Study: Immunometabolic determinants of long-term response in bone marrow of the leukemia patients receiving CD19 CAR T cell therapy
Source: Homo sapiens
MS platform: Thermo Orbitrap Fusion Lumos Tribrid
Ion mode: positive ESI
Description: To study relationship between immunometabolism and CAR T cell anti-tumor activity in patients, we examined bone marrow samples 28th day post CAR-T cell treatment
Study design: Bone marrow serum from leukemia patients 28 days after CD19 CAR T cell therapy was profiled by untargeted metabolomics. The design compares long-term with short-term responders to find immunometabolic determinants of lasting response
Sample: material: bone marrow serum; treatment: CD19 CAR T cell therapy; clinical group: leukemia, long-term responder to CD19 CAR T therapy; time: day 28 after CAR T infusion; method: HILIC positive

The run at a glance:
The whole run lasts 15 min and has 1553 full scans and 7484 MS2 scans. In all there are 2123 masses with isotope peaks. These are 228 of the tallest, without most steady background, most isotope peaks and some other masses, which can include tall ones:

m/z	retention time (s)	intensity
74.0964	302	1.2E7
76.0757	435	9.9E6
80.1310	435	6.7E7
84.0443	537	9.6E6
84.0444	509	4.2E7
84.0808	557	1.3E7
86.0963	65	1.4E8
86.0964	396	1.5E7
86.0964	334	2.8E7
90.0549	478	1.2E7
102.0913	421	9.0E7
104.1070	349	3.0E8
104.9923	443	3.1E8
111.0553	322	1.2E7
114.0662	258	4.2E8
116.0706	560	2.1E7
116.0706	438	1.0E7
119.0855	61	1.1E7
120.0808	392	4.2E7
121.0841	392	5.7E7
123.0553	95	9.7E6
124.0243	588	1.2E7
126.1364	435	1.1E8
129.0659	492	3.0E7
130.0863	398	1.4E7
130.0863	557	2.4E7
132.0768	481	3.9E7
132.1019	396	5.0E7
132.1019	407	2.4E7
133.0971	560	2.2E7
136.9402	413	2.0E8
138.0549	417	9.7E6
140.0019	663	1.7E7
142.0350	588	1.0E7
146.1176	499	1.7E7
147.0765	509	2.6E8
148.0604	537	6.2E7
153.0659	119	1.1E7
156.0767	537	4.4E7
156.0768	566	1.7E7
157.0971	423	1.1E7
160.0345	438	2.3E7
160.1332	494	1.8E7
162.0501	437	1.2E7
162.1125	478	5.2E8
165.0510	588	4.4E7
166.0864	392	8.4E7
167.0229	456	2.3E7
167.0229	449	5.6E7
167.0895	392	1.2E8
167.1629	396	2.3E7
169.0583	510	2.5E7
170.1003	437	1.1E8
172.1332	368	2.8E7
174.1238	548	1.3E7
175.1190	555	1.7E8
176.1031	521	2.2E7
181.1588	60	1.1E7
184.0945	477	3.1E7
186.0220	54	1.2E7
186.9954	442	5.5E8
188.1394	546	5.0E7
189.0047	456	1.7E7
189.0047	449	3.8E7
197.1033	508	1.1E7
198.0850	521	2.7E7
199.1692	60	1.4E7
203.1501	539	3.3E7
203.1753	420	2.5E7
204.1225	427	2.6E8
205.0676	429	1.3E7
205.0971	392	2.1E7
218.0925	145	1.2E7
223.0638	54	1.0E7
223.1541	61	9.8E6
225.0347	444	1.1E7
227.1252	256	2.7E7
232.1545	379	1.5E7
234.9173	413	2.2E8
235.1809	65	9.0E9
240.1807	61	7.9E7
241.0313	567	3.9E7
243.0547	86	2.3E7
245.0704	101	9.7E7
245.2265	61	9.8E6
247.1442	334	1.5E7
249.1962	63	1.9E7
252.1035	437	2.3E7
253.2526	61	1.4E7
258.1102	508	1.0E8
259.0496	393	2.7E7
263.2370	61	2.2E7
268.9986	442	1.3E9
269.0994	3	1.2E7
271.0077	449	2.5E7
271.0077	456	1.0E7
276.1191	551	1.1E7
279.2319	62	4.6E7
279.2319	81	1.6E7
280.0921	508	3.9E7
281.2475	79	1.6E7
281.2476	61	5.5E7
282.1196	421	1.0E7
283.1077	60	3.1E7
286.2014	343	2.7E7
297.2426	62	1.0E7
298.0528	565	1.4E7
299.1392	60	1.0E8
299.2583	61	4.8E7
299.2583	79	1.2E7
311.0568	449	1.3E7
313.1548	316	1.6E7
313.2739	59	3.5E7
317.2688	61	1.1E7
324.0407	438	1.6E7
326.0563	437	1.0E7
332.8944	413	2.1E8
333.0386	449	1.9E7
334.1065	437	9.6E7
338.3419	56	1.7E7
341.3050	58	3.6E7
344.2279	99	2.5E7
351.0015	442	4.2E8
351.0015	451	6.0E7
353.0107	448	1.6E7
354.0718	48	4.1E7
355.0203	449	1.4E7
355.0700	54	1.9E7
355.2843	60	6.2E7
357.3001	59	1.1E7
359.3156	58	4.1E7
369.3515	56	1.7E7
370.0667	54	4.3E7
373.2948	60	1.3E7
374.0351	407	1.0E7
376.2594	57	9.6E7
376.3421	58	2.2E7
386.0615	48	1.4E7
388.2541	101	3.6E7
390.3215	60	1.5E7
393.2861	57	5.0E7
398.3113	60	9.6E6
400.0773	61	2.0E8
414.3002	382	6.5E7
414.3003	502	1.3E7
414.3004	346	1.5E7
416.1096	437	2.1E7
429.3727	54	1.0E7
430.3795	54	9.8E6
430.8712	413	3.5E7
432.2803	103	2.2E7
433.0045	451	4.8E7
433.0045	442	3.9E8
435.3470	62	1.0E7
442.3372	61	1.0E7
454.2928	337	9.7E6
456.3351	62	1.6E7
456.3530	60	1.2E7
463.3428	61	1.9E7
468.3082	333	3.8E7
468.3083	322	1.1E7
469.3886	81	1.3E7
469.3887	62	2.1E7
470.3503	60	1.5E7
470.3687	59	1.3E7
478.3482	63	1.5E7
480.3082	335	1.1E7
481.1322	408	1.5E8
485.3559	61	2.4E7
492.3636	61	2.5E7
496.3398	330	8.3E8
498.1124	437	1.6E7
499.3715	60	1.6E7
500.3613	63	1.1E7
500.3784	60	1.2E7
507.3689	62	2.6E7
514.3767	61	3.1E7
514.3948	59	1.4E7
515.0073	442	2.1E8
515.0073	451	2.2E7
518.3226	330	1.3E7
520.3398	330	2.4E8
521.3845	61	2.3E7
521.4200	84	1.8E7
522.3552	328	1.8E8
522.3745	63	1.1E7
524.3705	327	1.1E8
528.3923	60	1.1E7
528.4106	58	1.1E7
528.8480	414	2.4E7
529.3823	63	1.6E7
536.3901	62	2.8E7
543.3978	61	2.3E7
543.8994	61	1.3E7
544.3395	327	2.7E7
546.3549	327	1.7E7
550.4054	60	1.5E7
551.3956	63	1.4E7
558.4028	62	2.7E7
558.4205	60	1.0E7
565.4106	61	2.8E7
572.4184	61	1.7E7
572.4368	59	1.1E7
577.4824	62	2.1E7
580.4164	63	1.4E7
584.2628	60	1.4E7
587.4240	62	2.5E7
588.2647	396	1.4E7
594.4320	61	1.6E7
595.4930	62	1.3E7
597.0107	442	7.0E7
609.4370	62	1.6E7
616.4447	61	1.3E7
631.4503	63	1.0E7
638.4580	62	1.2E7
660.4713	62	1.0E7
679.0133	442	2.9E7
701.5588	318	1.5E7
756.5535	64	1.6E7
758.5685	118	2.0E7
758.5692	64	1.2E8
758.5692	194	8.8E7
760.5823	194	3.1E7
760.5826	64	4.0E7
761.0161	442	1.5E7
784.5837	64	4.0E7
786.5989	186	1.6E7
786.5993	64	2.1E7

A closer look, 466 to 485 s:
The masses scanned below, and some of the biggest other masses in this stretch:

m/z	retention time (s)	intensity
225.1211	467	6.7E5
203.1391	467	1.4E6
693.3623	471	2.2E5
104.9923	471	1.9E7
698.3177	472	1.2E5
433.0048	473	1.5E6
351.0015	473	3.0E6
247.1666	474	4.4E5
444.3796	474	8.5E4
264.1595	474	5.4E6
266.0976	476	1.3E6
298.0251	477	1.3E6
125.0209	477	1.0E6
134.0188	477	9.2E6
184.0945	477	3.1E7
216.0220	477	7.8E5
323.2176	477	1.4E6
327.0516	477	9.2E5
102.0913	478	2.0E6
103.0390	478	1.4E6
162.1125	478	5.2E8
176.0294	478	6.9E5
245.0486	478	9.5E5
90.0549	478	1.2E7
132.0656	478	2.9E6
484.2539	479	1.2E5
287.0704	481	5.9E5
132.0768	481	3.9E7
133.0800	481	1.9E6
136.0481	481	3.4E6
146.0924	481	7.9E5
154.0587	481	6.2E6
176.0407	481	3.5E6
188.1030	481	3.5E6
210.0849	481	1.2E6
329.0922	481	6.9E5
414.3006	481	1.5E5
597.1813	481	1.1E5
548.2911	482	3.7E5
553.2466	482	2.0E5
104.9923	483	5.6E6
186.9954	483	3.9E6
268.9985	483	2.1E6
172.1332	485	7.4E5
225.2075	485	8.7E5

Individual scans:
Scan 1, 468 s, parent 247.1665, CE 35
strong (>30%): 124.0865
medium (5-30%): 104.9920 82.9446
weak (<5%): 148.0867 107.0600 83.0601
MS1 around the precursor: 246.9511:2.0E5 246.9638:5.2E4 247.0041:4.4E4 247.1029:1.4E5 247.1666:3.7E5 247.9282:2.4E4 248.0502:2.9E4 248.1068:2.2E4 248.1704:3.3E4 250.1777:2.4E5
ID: Composition C12H19N6+; not identified further. A better scan would help confirm this. Confidence 0.96. The spectrum may be mixed.
Fragment ions:
  107.0600 C6H7N2+
  124.0865 C6H10N3+

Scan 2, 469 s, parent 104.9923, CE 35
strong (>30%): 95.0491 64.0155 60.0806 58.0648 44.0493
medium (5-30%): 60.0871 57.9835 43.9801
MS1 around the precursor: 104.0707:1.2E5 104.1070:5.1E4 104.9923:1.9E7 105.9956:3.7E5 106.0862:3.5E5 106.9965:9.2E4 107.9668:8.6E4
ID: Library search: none. No formula scored well.

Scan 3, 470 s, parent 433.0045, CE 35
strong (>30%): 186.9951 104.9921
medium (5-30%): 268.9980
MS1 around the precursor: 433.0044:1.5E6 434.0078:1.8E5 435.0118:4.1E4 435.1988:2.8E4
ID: Probably not a sample metabolite as such: salt cluster ion, C10H15O10Na6+. Confidence 0.87.

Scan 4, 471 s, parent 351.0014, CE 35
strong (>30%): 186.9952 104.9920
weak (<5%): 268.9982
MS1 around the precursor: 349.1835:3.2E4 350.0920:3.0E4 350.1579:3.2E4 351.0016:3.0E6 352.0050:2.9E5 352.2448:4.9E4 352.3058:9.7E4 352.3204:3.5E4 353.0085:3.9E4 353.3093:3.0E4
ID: Probably not a sample metabolite as such: salt cluster ion, C8H12O8Na5+. Confidence 0.97.

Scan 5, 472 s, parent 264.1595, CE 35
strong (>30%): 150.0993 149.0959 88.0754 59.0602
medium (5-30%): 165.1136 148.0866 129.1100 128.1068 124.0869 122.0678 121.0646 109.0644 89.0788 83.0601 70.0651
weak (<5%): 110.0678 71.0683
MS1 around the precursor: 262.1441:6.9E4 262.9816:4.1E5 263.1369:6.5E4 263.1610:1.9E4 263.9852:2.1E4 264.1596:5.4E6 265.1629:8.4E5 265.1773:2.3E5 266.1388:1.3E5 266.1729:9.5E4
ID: Ion C15H22NO3+, likely [M+H]+ of C15H21NO3; structure open. Much of the strong signal is not assigned to this ion.

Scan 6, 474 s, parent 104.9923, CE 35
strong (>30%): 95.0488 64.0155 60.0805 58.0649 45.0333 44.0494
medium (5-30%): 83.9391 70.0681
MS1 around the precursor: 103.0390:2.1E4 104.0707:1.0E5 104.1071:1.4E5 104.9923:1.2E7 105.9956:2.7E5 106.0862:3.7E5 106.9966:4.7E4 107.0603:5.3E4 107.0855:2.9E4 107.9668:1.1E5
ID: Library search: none. No formula scored well.

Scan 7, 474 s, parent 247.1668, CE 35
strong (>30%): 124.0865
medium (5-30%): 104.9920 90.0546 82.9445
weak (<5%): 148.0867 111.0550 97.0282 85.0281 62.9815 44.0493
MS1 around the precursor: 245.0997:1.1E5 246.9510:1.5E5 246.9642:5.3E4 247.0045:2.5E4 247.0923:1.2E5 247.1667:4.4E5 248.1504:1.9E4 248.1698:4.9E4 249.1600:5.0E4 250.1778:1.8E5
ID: Ion formula probably C12H19N6+. Confidence 0.56.
Fragment ions:
  44.0493 C2H6N+
  124.0865 C6H10N3+
  148.0867 C8H10N3+ (loss of C4H9N3)

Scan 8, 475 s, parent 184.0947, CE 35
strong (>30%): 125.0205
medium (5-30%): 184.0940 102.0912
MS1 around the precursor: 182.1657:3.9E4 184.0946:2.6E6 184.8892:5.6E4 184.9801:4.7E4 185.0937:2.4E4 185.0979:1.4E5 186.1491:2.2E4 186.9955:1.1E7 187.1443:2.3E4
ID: [M+Na]+ of C7H15NO3; best candidate, uncertain: Carnitine, C[N+](C)(C)CC(O)CC(=O)O. A better scan would help confirm this. Confidence 0.67.
Chance of each structure for C7H16NO3 [M+Na]+:
  Carnitine, C[N+](C)(C)CC(O)CC(=O)O 67%
  something else 33%
Fragment ions:
  102.0912 C5H12NO+ (loss of C2H3NaO2)
  125.0205 C4H6NaO3+ (loss of C3H9N)
  184.0940 C7H15NNaO3+ (precursor)

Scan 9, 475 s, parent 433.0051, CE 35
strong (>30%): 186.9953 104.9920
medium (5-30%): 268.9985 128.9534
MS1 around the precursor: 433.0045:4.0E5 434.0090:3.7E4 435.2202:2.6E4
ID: Probably not a sample metabolite as such: salt cluster ion, C10H15O10Na6+. Confidence 0.87.

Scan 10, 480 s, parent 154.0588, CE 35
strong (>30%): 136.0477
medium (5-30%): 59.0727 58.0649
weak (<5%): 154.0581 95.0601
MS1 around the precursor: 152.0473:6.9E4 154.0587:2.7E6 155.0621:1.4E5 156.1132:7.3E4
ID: Likely Creatine, CN(CC(=O)O)C(=N)N (C4H9N3O2, [M+Na]+). Confidence 0.72.
Chance of each structure for C4H9N3O2 [M+Na]+:
  Creatine, CN(CC(=O)O)C(=N)N 72%
  something else 28%
Fragment ions:
  58.0649 C3H8N+ (loss of CHN2NaO2)
  136.0477 C4H7N3NaO+ (loss of H2O)
  154.0581 C4H9N3NaO2+ (precursor)

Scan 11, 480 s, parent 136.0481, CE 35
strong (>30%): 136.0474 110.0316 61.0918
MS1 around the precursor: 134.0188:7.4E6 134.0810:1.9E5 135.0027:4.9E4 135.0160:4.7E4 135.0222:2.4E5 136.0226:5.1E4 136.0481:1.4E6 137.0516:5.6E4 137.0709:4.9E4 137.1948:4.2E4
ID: Appears at about the same time as scan 10, which has this ion among its fragments, so it may be a piece formed before the scan. Without that clue: Ion formula probably C4H7N3NaO+. This ion alone may not settle the call. Confidence 0.79.

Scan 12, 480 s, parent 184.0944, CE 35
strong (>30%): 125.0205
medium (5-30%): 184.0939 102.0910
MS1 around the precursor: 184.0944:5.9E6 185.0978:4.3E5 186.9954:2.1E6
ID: Ion formula probably C7H15NNaO3+. Confidence 0.50.
Fragment ions:
  102.0910 C5H12NO+ (loss of C2H3NaO2)
  125.0205 C4H6NaO3+ (loss of C3H9N)
  184.0939 C7H15NNaO3+ (precursor)

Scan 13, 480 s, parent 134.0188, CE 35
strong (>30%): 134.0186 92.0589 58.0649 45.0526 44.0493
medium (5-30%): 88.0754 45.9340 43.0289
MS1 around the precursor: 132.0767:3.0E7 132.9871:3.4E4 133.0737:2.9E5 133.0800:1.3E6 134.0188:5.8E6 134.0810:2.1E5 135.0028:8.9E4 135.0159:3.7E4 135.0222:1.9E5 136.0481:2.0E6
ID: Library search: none. No formula scored well.

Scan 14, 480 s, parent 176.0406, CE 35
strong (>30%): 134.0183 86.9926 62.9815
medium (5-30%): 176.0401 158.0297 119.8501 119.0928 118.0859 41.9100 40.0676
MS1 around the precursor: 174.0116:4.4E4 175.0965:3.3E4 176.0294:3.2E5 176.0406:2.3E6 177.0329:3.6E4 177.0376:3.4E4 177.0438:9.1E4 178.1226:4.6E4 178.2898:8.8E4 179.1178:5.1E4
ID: Appears at about the same time as scan 10, and the two masses fit one molecule, C4H9N3O2, as [M+Na]+ there and [M+2Na-H]+ here. From this scan alone: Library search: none. No formula scored well. Mass differences fit H2O to 158.0297.

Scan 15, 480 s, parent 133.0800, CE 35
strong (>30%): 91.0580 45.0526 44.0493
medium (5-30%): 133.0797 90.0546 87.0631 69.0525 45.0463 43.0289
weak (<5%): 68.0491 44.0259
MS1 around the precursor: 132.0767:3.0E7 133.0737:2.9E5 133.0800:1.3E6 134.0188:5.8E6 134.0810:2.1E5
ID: Composition C4H10N3O2+; not identified further. The selected precursor is its M+1 isotope peak.

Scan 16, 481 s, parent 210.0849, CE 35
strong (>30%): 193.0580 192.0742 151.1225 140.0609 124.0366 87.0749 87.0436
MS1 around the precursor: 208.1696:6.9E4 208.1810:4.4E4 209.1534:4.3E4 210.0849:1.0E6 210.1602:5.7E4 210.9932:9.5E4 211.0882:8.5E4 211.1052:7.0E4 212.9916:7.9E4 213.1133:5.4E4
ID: Ion formula probably C7H13N3NaO3+. Confidence 0.67. Class: Carboxylic acids and derivatives.
Chance of each structure for C7H13N3O3 [M+Na]+:
  NC(CCN1CCC(=O)N1)C(=O)O (in silico) 19%
  something else 81%
Fragment ions:
  87.0436 C4H7O2+
  124.0366 C4H7NNaO2+ (loss of C3H6N2O)
  192.0742 C7H11N3NaO2+ (loss of H2O)
  193.0580 C7H10N2NaO3+ (loss of NH3)

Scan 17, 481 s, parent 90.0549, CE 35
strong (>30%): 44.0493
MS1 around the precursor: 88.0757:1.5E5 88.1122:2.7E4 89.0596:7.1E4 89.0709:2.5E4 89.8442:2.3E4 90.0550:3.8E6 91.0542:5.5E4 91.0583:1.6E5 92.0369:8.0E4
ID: Composition C3H8NO2+; not identified further. May be an in-source fragment. Confidence 0.97.
Fragment ions:
  44.0493 C2H6N+ (loss of CH2O2)

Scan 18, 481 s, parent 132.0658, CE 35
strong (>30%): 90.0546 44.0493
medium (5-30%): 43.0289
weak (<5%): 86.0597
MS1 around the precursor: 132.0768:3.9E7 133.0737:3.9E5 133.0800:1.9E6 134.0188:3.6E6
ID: [M+H]+ of C5H9NO3; best candidate, uncertain: N-acetylalanine, CC(=O)NC(C)C(=O)O. Confidence 0.62. Class: Carboxylic acids and derivatives. The spectrum may be mixed.
Chance of each structure for C5H9NO3 [M+H]+:
  N-acetylalanine, CC(=O)NC(C)C(=O)O 62%
  something else 38%
Fragment ions:
  44.0493 C2H6N+ (loss of C3H4O3)
  90.0546 C3H8NO2+ (loss of C2H2O)

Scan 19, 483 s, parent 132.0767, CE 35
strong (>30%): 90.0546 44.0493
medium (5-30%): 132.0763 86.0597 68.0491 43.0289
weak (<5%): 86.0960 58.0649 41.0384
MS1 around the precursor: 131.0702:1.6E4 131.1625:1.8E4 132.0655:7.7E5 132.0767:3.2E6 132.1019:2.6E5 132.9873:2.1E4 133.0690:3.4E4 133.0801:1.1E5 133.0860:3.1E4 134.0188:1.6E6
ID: Comes out with scan 10, and together they fit one molecule, C4H9N3O2, as [M+Na]+ there and [M+H]+ here. [M+H]+, C4H9N3O2, CN(CC(=O)O)C(=N)N, Creatine [level 2]. Class: Carboxylic acids and derivatives.
Fragment ions:
  44.0493 C2H6N+ (loss of C2H4N2O2)
  90.0546 C3H8NO2+ (loss of CH2N2)
  132.0763 C4H10N3O2+ (precursor)

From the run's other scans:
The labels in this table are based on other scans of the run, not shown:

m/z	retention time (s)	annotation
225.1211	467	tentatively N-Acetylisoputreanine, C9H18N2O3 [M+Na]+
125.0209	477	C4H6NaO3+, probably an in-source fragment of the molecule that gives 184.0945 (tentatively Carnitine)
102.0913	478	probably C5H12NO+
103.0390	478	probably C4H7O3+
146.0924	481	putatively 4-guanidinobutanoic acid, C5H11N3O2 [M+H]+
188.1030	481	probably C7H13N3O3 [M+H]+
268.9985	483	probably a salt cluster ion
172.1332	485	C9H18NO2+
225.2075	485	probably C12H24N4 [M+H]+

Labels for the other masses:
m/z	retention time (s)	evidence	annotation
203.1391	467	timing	probably [M+H]+ of the molecule that gives 225.1211 (tentatively N-Acetylisoputreanine)
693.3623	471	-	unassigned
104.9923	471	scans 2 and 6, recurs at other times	unassigned (perhaps background, or a peak's tail)
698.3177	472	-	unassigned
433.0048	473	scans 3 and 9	probably a salt cluster ion
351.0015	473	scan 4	probably a salt cluster ion
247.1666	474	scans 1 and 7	probably C12H19N6+ (the spectrum may be mixed)
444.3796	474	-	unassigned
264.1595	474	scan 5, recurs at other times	probably C15H21NO3 [M+H]+ (the spectrum may be mixed) (perhaps background, or a peak's tail)
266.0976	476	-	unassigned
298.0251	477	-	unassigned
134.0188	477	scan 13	unassigned
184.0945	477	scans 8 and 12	tentatively Carnitine, C7H15NO3 [M+Na]+
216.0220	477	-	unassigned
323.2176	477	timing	probably [2M+H]+ of the molecule that gives 184.0945 (tentatively Carnitine)
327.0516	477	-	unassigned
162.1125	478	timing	probably [M+H]+ of the molecule that gives 184.0945 (tentatively Carnitine)
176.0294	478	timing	probably [M+2Na-H]+ of the molecule that gives 132.0656 (tentatively N-acetylalanine)
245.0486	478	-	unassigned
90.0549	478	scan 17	probably C3H8NO2+
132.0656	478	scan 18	tentatively N-acetylalanine, C5H9NO3 [M+H]+ (the spectrum may be mixed)
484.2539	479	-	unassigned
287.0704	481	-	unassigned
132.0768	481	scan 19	putatively Creatine, C4H9N3O2 [M+H]+
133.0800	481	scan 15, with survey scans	probably an isotope peak of 132.0768
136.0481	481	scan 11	tentatively C4H7N3NaO+
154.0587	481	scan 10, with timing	probably [M+Na]+ of the molecule that gives 132.0768 (putatively Creatine)
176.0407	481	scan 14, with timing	probably [M+2Na-H]+ of the molecule that gives 132.0768 (putatively Creatine)
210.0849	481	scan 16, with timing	probably [M+Na]+ of the molecule that gives 188.1030 (C7H13N3O3)
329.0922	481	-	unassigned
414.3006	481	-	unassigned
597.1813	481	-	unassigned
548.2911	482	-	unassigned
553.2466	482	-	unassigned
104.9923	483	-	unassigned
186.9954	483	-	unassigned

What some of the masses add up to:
- At 467 s, 2 masses probably come from one molecule, tentatively N-Acetylisoputreanine (C9H18N2O3): 225.1211 [M+Na]+ and 203.1391 [M+H]+.
- At 477 s, 4 masses probably come from one molecule, tentatively Carnitine (C7H15NO3): 184.0945 [M+Na]+, 162.1125 [M+H]+, 323.2176 [2M+H]+ and 125.0209 fragment.
- At 478 s, 2 masses probably come from one molecule, tentatively N-acetylalanine (C5H9NO3): 132.0656 [M+H]+ and 176.0294 [M+2Na-H]+.
- At 481 s, 3 masses probably come from one molecule, putatively Creatine (C4H9N3O2): 132.0768 [M+H]+, 154.0587 [M+Na]+ and 176.0407 [M+2Na-H]+.
- At 481 s, 2 masses probably come from one molecule, C7H13N3O3: 188.1030 [M+H]+ and 210.0849 [M+Na]+.